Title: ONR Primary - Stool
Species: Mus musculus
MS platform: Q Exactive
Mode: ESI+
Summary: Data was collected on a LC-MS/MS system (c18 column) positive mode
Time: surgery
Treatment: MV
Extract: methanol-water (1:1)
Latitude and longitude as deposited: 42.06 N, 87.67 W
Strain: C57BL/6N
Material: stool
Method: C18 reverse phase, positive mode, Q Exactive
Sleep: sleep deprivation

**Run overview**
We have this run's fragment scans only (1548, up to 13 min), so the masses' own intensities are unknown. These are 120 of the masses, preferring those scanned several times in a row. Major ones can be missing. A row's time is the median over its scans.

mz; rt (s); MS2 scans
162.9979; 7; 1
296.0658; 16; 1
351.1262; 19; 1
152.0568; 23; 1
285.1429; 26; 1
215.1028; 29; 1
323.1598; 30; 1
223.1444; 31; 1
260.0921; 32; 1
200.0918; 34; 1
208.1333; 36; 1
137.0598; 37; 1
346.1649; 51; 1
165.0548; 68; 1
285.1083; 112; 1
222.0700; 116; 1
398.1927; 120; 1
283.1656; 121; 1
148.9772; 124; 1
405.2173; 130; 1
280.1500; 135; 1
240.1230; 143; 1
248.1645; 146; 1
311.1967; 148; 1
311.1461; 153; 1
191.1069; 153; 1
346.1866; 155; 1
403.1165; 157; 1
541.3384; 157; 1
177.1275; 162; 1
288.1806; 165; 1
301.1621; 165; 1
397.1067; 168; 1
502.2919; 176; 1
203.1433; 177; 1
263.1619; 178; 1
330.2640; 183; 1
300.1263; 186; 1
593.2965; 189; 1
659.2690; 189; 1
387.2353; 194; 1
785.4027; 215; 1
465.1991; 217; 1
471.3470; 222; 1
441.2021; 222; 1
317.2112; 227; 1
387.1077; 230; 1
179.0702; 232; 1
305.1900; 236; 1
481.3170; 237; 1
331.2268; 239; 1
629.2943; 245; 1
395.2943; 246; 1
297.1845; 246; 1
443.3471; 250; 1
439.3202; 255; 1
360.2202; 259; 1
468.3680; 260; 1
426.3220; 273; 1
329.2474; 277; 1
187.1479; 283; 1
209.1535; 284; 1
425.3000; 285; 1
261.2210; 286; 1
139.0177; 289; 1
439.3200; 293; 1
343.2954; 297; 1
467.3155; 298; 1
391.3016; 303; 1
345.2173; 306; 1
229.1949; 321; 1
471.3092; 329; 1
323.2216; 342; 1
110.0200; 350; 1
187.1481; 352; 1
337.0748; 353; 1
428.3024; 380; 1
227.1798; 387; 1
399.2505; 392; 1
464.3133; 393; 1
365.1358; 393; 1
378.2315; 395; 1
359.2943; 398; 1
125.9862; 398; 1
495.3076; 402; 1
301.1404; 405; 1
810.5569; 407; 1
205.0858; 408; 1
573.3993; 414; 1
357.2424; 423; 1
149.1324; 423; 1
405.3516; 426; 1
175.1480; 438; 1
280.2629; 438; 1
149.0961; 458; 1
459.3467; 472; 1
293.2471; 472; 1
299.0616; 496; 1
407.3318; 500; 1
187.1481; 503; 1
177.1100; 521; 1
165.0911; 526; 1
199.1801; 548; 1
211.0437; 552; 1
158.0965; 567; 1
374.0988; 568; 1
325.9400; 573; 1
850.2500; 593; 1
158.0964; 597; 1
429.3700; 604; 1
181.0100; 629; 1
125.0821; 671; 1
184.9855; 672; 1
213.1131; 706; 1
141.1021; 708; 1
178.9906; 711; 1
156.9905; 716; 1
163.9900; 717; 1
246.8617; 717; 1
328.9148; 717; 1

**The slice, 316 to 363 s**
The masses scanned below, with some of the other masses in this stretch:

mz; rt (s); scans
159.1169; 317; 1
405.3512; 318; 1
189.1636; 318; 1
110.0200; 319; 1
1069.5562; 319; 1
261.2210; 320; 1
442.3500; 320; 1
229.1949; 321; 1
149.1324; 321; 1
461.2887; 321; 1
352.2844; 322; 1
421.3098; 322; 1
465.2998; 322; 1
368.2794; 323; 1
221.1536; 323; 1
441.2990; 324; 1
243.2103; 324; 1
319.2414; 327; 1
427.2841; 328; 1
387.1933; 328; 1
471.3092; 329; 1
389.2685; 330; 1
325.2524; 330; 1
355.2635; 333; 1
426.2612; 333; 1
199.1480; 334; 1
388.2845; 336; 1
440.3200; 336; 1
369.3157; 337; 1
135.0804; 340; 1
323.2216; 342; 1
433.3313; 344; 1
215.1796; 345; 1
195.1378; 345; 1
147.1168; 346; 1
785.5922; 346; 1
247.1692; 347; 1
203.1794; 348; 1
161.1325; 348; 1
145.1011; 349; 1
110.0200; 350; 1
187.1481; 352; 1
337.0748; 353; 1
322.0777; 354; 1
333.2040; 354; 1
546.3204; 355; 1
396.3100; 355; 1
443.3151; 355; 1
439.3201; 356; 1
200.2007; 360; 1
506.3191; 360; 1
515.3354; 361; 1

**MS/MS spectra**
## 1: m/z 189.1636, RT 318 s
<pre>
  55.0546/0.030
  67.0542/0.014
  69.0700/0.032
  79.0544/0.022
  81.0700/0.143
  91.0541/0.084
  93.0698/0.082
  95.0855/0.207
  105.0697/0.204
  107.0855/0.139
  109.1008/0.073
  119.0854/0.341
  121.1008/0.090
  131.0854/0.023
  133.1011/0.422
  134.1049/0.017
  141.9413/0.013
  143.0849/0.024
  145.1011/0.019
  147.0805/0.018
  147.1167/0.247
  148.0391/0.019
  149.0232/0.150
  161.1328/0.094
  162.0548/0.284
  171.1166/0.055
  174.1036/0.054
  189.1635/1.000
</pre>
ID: Ion formula C14H21+; adduct and structure open. Estimated probability 1.00.
Ranked candidates for C14H22O [M+H-H2O]+:
C=C(C)C1CCC2(C)CCC(O)C=C2C1: 9%
CC1(O)CCC2C=CCC3C(C21)C3(C)C (in silico): 3%
CC1=CC2(C=CC(C)O2)C(C(C)C)CC1: 3%
other: 85%
Peak formulas, by exact mass:
189.1635 C14H21+ precursor
161.1328 C12H17+
147.1167 C11H15+
145.1011 C11H13+
133.1011 C10H13+
131.0854 C10H11+
121.1008 C9H13+
119.0854 C9H11+
109.1008 C8H13+
107.0855 C8H11+
105.0697 C8H9+
95.0855 C7H11+
93.0698 C7H9+
91.0541 C7H7+
81.0700 C6H9+
79.0544 C6H7+
69.0700 C5H9+
55.0546 C4H7+

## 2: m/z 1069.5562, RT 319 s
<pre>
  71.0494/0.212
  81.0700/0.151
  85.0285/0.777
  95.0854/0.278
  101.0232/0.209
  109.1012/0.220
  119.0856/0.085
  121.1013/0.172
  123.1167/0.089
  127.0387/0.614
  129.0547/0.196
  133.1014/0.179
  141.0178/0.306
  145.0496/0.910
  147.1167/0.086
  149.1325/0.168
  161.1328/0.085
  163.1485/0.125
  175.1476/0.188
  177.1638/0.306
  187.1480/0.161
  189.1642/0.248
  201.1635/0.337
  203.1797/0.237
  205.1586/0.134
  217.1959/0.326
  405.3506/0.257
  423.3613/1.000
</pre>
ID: Soyasaponin bg, CC1=C(O)C(=O)CC(OC2CC(C)(C)CC3C4=CCC5C6(C)CCC(OC7OC(C(=O)O)C(O)C(O)C7OC7OC(CO)C(O)C(O)C7OC7OC(C)C(O)C(O)C7O)C(C)(CO)C6CCC5(C)C4(C)CCC23C)O1 or a close isomer (C54H84O21, [M+H]+). Estimated probability 0.90.
Ranked candidates:
Soyasaponin bg, CC1=C(O)C(=O)CC(OC2CC(C)(C)CC3C4=CCC5C6(C)CCC(OC7OC(C(=O)O)C(O)C(O)C7OC7OC(CO)C(O)C(O)C7OC7OC(C)C(O)C(O)C7O)C(C)(CO)C6CCC5(C)C4(C)CCC23C)O1 as [M+H]+: 21%
Primulic acid, CC1OC(OC2C(OC3CCC4(C)C(CCC5(C)C4CC=C4C6CC(C)(C)CCC6(CO)C(O)CC45C)C3(C)C)OC(C(=O)O)C(OC3OC(COC4OC(CO)C(O)C(O)C4O)C(O)C(O)C3O)C2O)C(O)C(O)C1O as [M+H-2H2O]+: 3%
other: 76%
Peak formulas, by exact mass:
423.3613 C30H47O+
405.3506 C30H45+
217.1959 C16H25+
205.1586 C14H21O+
203.1797 C15H23+
201.1635 C15H21+
189.1642 C14H21+
187.1480 C14H19+
177.1638 C13H21+
175.1476 C13H19+
163.1485 C12H19+
161.1328 C12H17+
149.1325 C11H17+
147.1167 C11H15+
145.0496 C6H9O4+
141.0178 C6H5O4+
133.1014 C10H13+
129.0547 C6H9O3+
127.0387 C6H7O3+
123.1167 C9H15+
121.1013 C9H13+
119.0856 C9H11+
109.1012 C8H13+
101.0232 C4H5O3+
95.0854 C7H11+
85.0285 C4H5O2+
81.0700 C6H9+
71.0494 C4H7O+

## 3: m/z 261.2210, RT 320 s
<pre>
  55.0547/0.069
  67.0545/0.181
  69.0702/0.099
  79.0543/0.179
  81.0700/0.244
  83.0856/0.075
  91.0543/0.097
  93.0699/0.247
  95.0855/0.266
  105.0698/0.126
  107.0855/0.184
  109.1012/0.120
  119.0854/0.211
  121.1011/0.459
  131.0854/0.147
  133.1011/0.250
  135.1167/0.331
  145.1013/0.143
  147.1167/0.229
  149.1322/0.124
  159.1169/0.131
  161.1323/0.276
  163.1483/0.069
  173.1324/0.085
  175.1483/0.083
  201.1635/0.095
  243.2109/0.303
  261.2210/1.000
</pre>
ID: Ion formula C18H29O+; adduct and structure open. Estimated probability 1.00.
Peak formulas, by exact mass:
261.2210 C18H29O+ precursor
243.2109 C18H27+
201.1635 C15H21+
175.1483 C13H19+
173.1324 C13H17+
163.1483 C12H19+
161.1323 C12H17+
159.1169 C12H15+
149.1322 C11H17+
147.1167 C11H15+
145.1013 C11H13+
135.1167 C10H15+
133.1011 C10H13+
131.0854 C10H11+
121.1011 C9H13+
119.0854 C9H11+
109.1012 C8H13+
107.0855 C8H11+
105.0698 C8H9+
95.0855 C7H11+
93.0699 C7H9+
91.0543 C7H7+
83.0856 C6H11+
81.0700 C6H9+
79.0543 C6H7+
69.0702 C5H9+
67.0545 C5H7+
55.0547 C4H7+

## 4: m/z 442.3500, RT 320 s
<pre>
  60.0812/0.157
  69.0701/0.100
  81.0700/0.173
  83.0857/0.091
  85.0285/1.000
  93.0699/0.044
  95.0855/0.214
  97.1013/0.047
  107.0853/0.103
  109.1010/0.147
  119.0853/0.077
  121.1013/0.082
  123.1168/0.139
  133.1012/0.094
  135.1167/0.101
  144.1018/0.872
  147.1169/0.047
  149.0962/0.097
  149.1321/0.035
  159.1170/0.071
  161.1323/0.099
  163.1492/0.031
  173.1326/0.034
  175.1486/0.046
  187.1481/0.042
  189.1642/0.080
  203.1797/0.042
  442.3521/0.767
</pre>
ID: Level 3: CAR 18:1;O | C25H47NO5 | [M+H]+. Only the carbons, unsaturation and extra oxygens of the chain are known.
Peak formulas, by exact mass:
442.3521 C25H48NO5+ precursor
203.1797 C15H23+
189.1642 C14H21+
187.1481 C14H19+
175.1486 C13H19+
161.1323 C12H17+
159.1170 C12H15+
149.0962 C10H13O+
147.1169 C11H15+
144.1018 C7H14NO2+
135.1167 C10H15+
133.1012 C10H13+
123.1168 C9H15+
121.1013 C9H13+
119.0853 C9H11+
109.1010 C8H13+
107.0853 C8H11+
97.1013 C7H13+
95.0855 C7H11+
93.0699 C7H9+
85.0285 C4H5O2+
83.0857 C6H11+
81.0700 C6H9+
69.0701 C5H9+
60.0812 C3H10N+

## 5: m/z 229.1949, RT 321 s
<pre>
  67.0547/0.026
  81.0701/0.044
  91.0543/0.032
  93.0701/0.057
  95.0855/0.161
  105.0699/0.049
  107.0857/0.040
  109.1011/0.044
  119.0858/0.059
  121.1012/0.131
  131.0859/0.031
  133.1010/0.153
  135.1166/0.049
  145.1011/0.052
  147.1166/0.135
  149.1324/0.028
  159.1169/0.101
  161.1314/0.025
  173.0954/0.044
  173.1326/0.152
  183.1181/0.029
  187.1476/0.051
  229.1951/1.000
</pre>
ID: Ion formula C17H25+; adduct and structure open. Estimated probability 0.99.
Peak formulas, by exact mass:
229.1951 C17H25+ precursor
187.1476 C14H19+
173.1326 C13H17+
159.1169 C12H15+
149.1324 C11H17+
147.1166 C11H15+
145.1011 C11H13+
135.1166 C10H15+
133.1010 C10H13+
131.0859 C10H11+
121.1012 C9H13+
119.0858 C9H11+
109.1011 C8H13+
107.0857 C8H11+
105.0699 C8H9+
95.0855 C7H11+
93.0701 C7H9+
91.0543 C7H7+
81.0701 C6H9+
67.0547 C5H7+

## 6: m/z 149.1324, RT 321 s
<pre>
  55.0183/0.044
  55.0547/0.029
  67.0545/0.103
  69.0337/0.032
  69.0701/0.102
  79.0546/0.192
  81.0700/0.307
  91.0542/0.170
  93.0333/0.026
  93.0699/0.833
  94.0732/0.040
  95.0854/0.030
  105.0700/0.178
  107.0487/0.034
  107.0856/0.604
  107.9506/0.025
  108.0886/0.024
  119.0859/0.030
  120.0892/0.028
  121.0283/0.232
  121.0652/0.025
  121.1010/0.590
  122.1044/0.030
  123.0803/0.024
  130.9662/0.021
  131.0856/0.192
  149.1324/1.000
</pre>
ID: Ion formula C11H17+; adduct and structure open. Estimated probability 1.00.
Peak formulas, by exact mass:
149.1324 C11H17+ precursor
121.1010 C9H13+
107.0856 C8H11+
105.0700 C8H9+
93.0699 C7H9+
91.0542 C7H7+
81.0700 C6H9+
79.0546 C6H7+
69.0701 C5H9+
67.0545 C5H7+

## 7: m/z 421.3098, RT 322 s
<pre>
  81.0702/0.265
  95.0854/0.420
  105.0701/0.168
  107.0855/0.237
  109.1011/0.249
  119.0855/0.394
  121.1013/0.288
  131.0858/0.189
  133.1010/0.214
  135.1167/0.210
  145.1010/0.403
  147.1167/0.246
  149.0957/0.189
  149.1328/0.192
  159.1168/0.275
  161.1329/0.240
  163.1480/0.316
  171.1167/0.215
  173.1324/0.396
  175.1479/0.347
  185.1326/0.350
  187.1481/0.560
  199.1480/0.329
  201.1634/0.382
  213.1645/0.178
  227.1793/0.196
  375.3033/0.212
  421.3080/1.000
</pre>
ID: Ion formula C29H41O2+; adduct and structure open. Estimated probability 0.99.
Peak formulas, by exact mass:
421.3080 C29H41O2+ precursor
375.3033 C28H39+
227.1793 C17H23+
213.1645 C16H21+
201.1634 C15H21+
199.1480 C15H19+
187.1481 C14H19+
185.1326 C14H17+
175.1479 C13H19+
173.1324 C13H17+
171.1167 C13H15+
163.1480 C12H19+
161.1329 C12H17+
159.1168 C12H15+
149.1328 C11H17+
149.0957 C10H13O+
147.1167 C11H15+
145.1010 C11H13+
135.1167 C10H15+
133.1010 C10H13+
131.0858 C10H11+
121.1013 C9H13+
119.0855 C9H11+
109.1011 C8H13+
107.0855 C8H11+
105.0701 C8H9+
95.0854 C7H11+
81.0702 C6H9+

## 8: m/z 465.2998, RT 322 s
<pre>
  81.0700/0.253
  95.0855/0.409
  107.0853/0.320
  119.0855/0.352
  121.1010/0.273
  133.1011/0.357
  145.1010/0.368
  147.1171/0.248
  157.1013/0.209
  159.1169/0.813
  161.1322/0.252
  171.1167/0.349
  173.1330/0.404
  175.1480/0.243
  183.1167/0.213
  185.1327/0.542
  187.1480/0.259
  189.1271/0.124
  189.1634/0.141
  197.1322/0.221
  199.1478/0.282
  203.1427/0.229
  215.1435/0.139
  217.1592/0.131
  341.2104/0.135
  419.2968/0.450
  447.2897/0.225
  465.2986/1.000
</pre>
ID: Ion formula C30H41O4+; adduct and structure open. Estimated probability 0.98.
Peak formulas, by exact mass:
465.2986 C30H41O4+ precursor
447.2897 C30H39O3+
341.2104 C22H29O3+
217.1592 C15H21O+
215.1435 C15H19O+
203.1427 C14H19O+
199.1478 C15H19+
197.1322 C15H17+
189.1634 C14H21+
189.1271 C13H17O+
187.1480 C14H19+
185.1327 C14H17+
183.1167 C14H15+
175.1480 C13H19+
173.1330 C13H17+
171.1167 C13H15+
161.1322 C12H17+
159.1169 C12H15+
157.1013 C12H13+
147.1171 C11H15+
145.1010 C11H13+
133.1011 C10H13+
121.1010 C9H13+
119.0855 C9H11+
107.0853 C8H11+
95.0855 C7H11+
81.0700 C6H9+

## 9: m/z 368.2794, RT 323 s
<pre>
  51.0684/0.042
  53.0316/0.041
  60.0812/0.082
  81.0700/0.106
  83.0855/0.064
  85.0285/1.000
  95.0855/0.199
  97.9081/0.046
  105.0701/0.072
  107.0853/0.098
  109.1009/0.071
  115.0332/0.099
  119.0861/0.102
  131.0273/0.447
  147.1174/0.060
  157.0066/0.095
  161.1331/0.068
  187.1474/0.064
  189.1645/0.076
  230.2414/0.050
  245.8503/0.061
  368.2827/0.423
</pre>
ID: Ion formula C21H38NO4+; adduct and structure open. Estimated probability 0.90. Class: Fatty Acyls.
Peak formulas, by exact mass:
368.2827 C21H38NO4+ precursor
189.1645 C14H21+
187.1474 C14H19+
161.1331 C12H17+
147.1174 C11H15+
119.0861 C9H11+
109.1009 C8H13+
107.0853 C8H11+
105.0701 C8H9+
95.0855 C7H11+
85.0285 C4H5O2+
83.0855 C6H11+
81.0700 C6H9+
60.0812 C3H10N+

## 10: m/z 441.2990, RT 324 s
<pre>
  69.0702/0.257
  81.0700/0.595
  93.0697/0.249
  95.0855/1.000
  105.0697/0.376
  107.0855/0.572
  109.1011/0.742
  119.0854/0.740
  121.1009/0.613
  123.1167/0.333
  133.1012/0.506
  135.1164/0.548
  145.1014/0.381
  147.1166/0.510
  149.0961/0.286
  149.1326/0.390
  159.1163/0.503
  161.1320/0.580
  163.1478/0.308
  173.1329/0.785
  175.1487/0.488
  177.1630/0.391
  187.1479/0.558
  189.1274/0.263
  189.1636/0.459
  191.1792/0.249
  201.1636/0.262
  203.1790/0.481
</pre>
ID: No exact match. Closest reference: Asiatic Acid, CC1CCC2(C(=O)O)CCC3(C)C(=CCC4C5(C)CC(O)C(O)C(C)(CO)C5CCC43C)C2C1C ([M+H-H2O]+ 471.3469), shifted by -30.0470 (-C2H6). 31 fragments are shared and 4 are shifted. Ion formula C28H41O4+. The link is tentative.
Peak formulas, by exact mass:
203.1790 C15H23+
201.1636 C15H21+
191.1792 C14H23+
189.1636 C14H21+
189.1274 C13H17O+
187.1479 C14H19+
177.1630 C13H21+
175.1487 C13H19+
173.1329 C13H17+
163.1478 C12H19+
161.1320 C12H17+
159.1163 C12H15+
149.1326 C11H17+
147.1166 C11H15+
145.1014 C11H13+
135.1164 C10H15+
133.1012 C10H13+
121.1009 C9H13+
119.0854 C9H11+
109.1011 C8H13+
107.0855 C8H11+
105.0697 C8H9+
95.0855 C7H11+
93.0697 C7H9+
81.0700 C6H9+
69.0702 C5H9+

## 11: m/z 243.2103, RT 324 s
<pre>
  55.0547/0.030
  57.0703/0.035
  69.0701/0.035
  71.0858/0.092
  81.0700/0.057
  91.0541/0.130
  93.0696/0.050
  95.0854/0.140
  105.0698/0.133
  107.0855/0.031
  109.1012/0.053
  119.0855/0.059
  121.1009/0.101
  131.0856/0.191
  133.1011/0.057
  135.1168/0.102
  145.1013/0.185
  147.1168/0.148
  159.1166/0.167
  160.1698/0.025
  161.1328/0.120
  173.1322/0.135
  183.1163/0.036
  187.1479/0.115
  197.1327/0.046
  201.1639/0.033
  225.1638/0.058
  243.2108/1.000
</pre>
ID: Ion formula C18H27+; adduct and structure open. Estimated probability 1.00.
Ranked candidates for C18H28O [M+H-H2O]+:
CCC=CCC=CCC=CC=CC(O)CC=CCC (in silico): 4%
CCC=CCC=CC=CC(O)CC=CCC=CCC (in silico): 3%
CCC=CCC=CCC=CCC=CC=CC(O)CC (in silico): 3%
other: 90%
Peak formulas, by exact mass:
243.2108 C18H27+ precursor
201.1639 C15H21+
187.1479 C14H19+
173.1322 C13H17+
161.1328 C12H17+
159.1166 C12H15+
147.1168 C11H15+
145.1013 C11H13+
135.1168 C10H15+
133.1011 C10H13+
131.0856 C10H11+
121.1009 C9H13+
119.0855 C9H11+
109.1012 C8H13+
107.0855 C8H11+
105.0698 C8H9+
95.0854 C7H11+
93.0696 C7H9+
91.0541 C7H7+
81.0700 C6H9+
71.0858 C5H11+
69.0701 C5H9+
57.0703 C4H9+
55.0547 C4H7+

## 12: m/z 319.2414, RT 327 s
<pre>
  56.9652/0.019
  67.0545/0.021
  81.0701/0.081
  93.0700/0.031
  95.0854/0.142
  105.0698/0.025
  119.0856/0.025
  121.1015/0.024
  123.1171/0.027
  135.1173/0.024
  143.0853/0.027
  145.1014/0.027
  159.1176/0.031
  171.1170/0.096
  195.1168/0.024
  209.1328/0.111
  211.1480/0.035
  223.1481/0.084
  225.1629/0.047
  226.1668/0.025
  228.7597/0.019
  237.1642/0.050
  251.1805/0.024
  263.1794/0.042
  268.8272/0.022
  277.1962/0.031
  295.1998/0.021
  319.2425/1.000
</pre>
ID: Ion formula C24H31+; adduct and structure open. Estimated probability 0.90.
Peak formulas, by exact mass:
319.2425 C24H31+ precursor
277.1962 C21H25+
263.1794 C20H23+
251.1805 C19H23+
237.1642 C18H21+
225.1629 C17H21+
223.1481 C17H19+
211.1480 C16H19+
209.1328 C16H17+
195.1168 C15H15+
171.1170 C13H15+
159.1176 C12H15+
145.1014 C11H13+
143.0853 C11H11+
135.1173 C10H15+
123.1171 C9H15+
121.1015 C9H13+
119.0856 C9H11+
105.0698 C8H9+
95.0854 C7H11+
93.0700 C7H9+
81.0701 C6H9+
67.0545 C5H7+

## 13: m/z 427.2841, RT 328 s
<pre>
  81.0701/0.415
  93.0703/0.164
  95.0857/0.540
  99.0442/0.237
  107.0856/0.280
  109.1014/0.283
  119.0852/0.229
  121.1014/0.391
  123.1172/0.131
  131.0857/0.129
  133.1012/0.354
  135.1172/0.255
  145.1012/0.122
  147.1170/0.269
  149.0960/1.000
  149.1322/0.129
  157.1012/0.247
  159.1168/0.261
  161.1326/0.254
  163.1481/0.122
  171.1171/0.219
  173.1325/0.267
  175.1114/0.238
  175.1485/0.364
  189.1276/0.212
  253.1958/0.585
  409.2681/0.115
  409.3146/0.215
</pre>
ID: Likely formula C25H40O4 ([M+Na]+, ion C25H40NaO4+). Estimated probability 0.74.
Peak formulas, by exact mass:
253.1958 C19H25+
189.1276 C13H17O+
175.1485 C13H19+
175.1114 C12H15O+
173.1325 C13H17+
171.1171 C13H15+
163.1481 C12H19+
161.1326 C12H17+
159.1168 C12H15+
157.1012 C12H13+
149.1322 C11H17+
149.0960 C10H13O+
147.1170 C11H15+
145.1012 C11H13+
135.1172 C10H15+
133.1012 C10H13+
131.0857 C10H11+
123.1172 C9H15+
121.1014 C9H13+
119.0852 C9H11+
109.1014 C8H13+
107.0856 C8H11+
99.0442 C5H7O2+
95.0857 C7H11+
93.0703 C7H9+
81.0701 C6H9+

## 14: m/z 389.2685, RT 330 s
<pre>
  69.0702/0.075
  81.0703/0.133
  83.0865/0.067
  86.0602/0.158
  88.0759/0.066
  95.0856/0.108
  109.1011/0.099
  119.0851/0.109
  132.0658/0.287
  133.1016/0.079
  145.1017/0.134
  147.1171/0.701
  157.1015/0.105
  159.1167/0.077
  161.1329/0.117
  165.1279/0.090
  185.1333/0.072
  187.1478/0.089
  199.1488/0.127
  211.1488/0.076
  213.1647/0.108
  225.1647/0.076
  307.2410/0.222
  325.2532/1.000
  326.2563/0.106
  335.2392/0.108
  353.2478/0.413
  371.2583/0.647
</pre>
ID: Ion formula C24H37O4+; adduct and structure open. Estimated probability 1.00. Class: Steroids and steroid derivatives.
Peak formulas, by exact mass:
371.2583 C24H35O3+
353.2478 C24H33O2+
325.2532 C23H33O+
307.2410 C23H31+
225.1647 C17H21+
213.1647 C16H21+
211.1488 C16H19+
199.1488 C15H19+
187.1478 C14H19+
185.1333 C14H17+
165.1279 C11H17O+
161.1329 C12H17+
159.1167 C12H15+
157.1015 C12H13+
147.1171 C11H15+
145.1017 C11H13+
133.1016 C10H13+
119.0851 C9H11+
109.1011 C8H13+
95.0856 C7H11+
83.0865 C6H11+
81.0703 C6H9+
69.0702 C5H9+

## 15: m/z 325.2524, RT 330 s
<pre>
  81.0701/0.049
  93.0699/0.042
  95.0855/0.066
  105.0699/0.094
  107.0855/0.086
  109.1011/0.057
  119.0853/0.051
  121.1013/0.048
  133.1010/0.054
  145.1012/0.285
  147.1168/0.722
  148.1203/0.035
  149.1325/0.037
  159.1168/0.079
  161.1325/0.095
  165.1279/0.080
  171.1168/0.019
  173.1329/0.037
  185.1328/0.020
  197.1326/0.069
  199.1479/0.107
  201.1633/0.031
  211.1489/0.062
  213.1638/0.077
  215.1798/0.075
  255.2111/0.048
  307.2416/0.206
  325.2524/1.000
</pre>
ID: Ion formula C23H33O+; adduct and structure open. Estimated probability 0.99.
Peak formulas, by exact mass:
325.2524 C23H33O+ precursor
307.2416 C23H31+
255.2111 C19H27+
215.1798 C16H23+
213.1638 C16H21+
211.1489 C16H19+
201.1633 C15H21+
199.1479 C15H19+
197.1326 C15H17+
173.1329 C13H17+
165.1279 C11H17O+
161.1325 C12H17+
159.1168 C12H15+
149.1325 C11H17+
147.1168 C11H15+
145.1012 C11H13+
133.1010 C10H13+
121.1013 C9H13+
119.0853 C9H11+
109.1011 C8H13+
107.0855 C8H11+
105.0699 C8H9+
95.0855 C7H11+
93.0699 C7H9+
81.0701 C6H9+

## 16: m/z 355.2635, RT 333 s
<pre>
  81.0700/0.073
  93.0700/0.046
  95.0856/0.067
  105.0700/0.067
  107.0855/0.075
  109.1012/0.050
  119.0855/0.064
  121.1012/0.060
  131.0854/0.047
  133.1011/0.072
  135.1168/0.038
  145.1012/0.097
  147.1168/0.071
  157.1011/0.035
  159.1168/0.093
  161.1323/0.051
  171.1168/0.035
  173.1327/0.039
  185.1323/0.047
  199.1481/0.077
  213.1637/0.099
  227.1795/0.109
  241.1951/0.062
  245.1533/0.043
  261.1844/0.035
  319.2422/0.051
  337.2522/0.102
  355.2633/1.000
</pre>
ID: Ion formula C24H35O2+; adduct and structure open. Estimated probability 1.00.
Peak formulas, by exact mass:
355.2633 C24H35O2+ precursor
337.2522 C24H33O+
319.2422 C24H31+
261.1844 C17H25O2+
245.1533 C16H21O2+
241.1951 C18H25+
227.1795 C17H23+
213.1637 C16H21+
199.1481 C15H19+
185.1323 C14H17+
173.1327 C13H17+
171.1168 C13H15+
161.1323 C12H17+
159.1168 C12H15+
157.1011 C12H13+
147.1168 C11H15+
145.1012 C11H13+
135.1168 C10H15+
133.1011 C10H13+
131.0854 C10H11+
121.1012 C9H13+
119.0855 C9H11+
109.1012 C8H13+
107.0855 C8H11+
105.0700 C8H9+
95.0856 C7H11+
93.0700 C7H9+
81.0700 C6H9+

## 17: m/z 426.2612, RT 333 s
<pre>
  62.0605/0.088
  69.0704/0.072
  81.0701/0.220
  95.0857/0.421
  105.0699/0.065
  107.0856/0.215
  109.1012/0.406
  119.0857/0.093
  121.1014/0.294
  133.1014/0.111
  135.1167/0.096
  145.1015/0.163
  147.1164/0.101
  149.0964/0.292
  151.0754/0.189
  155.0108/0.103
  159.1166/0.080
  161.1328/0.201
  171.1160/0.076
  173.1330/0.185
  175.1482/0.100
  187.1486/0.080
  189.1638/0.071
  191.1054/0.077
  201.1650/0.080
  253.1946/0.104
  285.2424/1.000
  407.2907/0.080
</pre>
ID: Tentative composition C21H41KNO5+. Another ion of the same compound would help confirm this. Estimated probability 0.76.
Peak formulas, by exact mass:
285.2424 C17H33O3+
253.1946 C19H25+
189.1638 C14H21+
187.1486 C14H19+
175.1482 C13H19+
173.1330 C13H17+
171.1160 C13H15+
161.1328 C12H17+
159.1166 C12H15+
155.0108 C5H8KO3+
151.0754 C9H11O2+
149.0964 C10H13O+
147.1164 C11H15+
145.1015 C11H13+
135.1167 C10H15+
133.1014 C10H13+
121.1014 C9H13+
119.0857 C9H11+
109.1012 C8H13+
107.0856 C8H11+
105.0699 C8H9+
95.0857 C7H11+
81.0701 C6H9+
69.0704 C5H9+
62.0605 C2H8NO+

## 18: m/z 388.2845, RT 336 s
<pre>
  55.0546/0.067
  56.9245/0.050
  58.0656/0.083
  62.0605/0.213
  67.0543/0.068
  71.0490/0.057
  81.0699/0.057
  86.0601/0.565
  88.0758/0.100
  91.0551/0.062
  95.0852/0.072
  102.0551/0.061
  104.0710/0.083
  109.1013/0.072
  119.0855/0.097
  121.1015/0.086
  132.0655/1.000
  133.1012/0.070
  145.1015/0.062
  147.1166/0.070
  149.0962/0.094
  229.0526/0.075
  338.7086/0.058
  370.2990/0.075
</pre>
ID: Ion formula C24H38NO3+; adduct and structure open. Estimated probability 0.92.
Peak formulas, by exact mass:
149.0962 C10H13O+
147.1166 C11H15+
145.1015 C11H13+
133.1012 C10H13+
132.0655 C5H10NO3+
121.1015 C9H13+
119.0855 C9H11+
109.1013 C8H13+
104.0710 C4H10NO2+
102.0551 C4H8NO2+
95.0852 C7H11+
91.0551 C7H7+
88.0758 C4H10NO+
86.0601 C4H8NO+
81.0699 C6H9+
71.0490 C4H7O+
67.0543 C5H7+
62.0605 C2H8NO+
58.0656 C3H8N+
55.0546 C4H7+

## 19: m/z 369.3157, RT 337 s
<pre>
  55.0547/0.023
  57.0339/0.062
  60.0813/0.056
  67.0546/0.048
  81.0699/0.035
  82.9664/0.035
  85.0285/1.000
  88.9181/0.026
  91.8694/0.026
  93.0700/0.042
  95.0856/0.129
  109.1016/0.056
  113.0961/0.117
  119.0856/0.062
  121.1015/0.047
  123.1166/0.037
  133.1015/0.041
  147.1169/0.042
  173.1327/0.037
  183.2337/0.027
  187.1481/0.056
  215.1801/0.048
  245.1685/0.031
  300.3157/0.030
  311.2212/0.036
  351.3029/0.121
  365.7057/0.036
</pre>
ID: Ion formula C26H41O+; adduct and structure open. A better scan would help confirm this. Much of the strong signal is not assigned to this ion.

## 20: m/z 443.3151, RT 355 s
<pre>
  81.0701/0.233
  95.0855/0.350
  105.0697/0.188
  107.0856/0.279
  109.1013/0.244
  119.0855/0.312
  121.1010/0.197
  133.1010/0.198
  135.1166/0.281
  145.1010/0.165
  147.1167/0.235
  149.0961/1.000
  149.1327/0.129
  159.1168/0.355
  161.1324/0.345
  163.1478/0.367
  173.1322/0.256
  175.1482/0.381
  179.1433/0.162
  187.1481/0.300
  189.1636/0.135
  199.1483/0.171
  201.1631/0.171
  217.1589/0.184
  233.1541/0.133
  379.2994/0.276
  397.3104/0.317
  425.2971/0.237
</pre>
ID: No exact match. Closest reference: Platanic acid, CC(=O)C1CCC2(C(=O)O)CCC3(C)C(CCC4C5(C)CCC(O)C(C)(C)C5CCC43C)C12 ([M+H]+ 459.3469), shifted by -16.0313 (-CH4). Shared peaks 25, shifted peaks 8. So [M+H]+ of C28H42O4. The scaffold is a hypothesis.
Peak formulas, by exact mass:
397.3104 C27H41O2+
379.2994 C27H39O+
233.1541 C15H21O2+
201.1631 C15H21+
199.1483 C15H19+
189.1636 C14H21+
187.1481 C14H19+
175.1482 C13H19+
173.1322 C13H17+
163.1478 C12H19+
161.1324 C12H17+
159.1168 C12H15+
149.1327 C11H17+
147.1167 C11H15+
145.1010 C11H13+
135.1166 C10H15+
133.1010 C10H13+
121.1010 C9H13+
119.0855 C9H11+
109.1013 C8H13+
107.0856 C8H11+
105.0697 C8H9+
95.0855 C7H11+
81.0701 C6H9+

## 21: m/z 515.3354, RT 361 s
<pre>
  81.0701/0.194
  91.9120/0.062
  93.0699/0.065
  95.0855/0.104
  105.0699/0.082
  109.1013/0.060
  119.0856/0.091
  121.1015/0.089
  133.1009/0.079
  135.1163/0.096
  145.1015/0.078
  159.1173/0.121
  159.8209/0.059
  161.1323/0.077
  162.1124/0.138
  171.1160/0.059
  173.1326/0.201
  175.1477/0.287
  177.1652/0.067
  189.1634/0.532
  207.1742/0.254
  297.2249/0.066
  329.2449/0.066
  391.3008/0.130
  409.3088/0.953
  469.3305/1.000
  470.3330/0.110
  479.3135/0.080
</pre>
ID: Likely formula C31H46O6 ([M+H]+, ion C31H47O6+). Estimated probability 0.81.
Ranked candidates for C31H46O6 [M+H]+:
COC(=O)C1(C)CCC2(C(=O)O)CCC3(C)C(=CC(=O)C4C5(C)CCC(O)C(C)(C)C5CCC43C)C2C1 (in silico): 12%
COC(=O)C1(C)C(O)CCC2(C)C1CCC1(C)C2C(=O)C=C2C3CC(C)(C(=O)O)CCC3(C)CCC21C: 6%
other: 82%
Peak formulas, by exact mass:
479.3135 C31H43O4+
469.3305 C30H45O4+
409.3088 C28H41O2+
391.3008 C28H39O+
207.1742 C14H23O+
189.1634 C14H21+
175.1477 C13H19+
173.1326 C13H17+
171.1160 C13H15+
161.1323 C12H17+
159.1173 C12H15+
145.1015 C11H13+
135.1163 C10H15+
133.1009 C10H13+
121.1015 C9H13+
119.0856 C9H11+
109.1013 C8H13+
105.0699 C8H9+
95.0855 C7H11+
93.0699 C7H9+
81.0701 C6H9+

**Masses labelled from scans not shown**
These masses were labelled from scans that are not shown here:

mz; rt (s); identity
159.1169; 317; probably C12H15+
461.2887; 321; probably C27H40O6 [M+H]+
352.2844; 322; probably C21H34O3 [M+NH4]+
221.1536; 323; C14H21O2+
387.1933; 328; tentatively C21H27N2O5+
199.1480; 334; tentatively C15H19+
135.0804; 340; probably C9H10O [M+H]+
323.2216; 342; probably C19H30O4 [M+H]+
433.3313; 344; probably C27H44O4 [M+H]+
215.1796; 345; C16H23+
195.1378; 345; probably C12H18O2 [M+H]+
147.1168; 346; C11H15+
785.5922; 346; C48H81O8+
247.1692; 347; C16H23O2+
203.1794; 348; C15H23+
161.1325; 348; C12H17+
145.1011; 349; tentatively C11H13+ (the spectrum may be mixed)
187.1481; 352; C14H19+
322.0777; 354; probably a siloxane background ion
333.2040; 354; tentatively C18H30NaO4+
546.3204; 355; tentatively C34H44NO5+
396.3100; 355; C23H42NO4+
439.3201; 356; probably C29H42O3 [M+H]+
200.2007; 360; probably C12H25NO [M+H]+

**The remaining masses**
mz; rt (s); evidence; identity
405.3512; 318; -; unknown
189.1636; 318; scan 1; C14H21+
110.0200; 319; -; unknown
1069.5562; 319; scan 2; Soyasaponin bg or an isomer, C54H84O21 [M+H]+
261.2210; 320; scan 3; C18H29O+
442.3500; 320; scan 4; CAR 18:1;O, C25H47NO5 [M+H]+
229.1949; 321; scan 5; C17H25+
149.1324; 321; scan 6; C11H17+
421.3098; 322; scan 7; C29H41O2+
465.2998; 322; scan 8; C30H41O4+
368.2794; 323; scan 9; C21H38NO4+
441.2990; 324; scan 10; C28H41O4+
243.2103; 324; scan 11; C18H27+
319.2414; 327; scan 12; C24H31+
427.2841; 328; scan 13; probably C25H40O4 [M+Na]+
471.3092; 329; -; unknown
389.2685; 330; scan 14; C24H37O4+
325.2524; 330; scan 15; C23H33O+
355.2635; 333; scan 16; C24H35O2+
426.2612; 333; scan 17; tentatively C21H41KNO5+
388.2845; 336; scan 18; C24H38NO3+
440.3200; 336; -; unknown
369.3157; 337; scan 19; probably C26H41O+ (the spectrum may be mixed)
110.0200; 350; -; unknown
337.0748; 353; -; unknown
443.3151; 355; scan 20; probably C28H42O4 [M+H]+
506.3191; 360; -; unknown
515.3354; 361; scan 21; probably C31H46O6 [M+H]+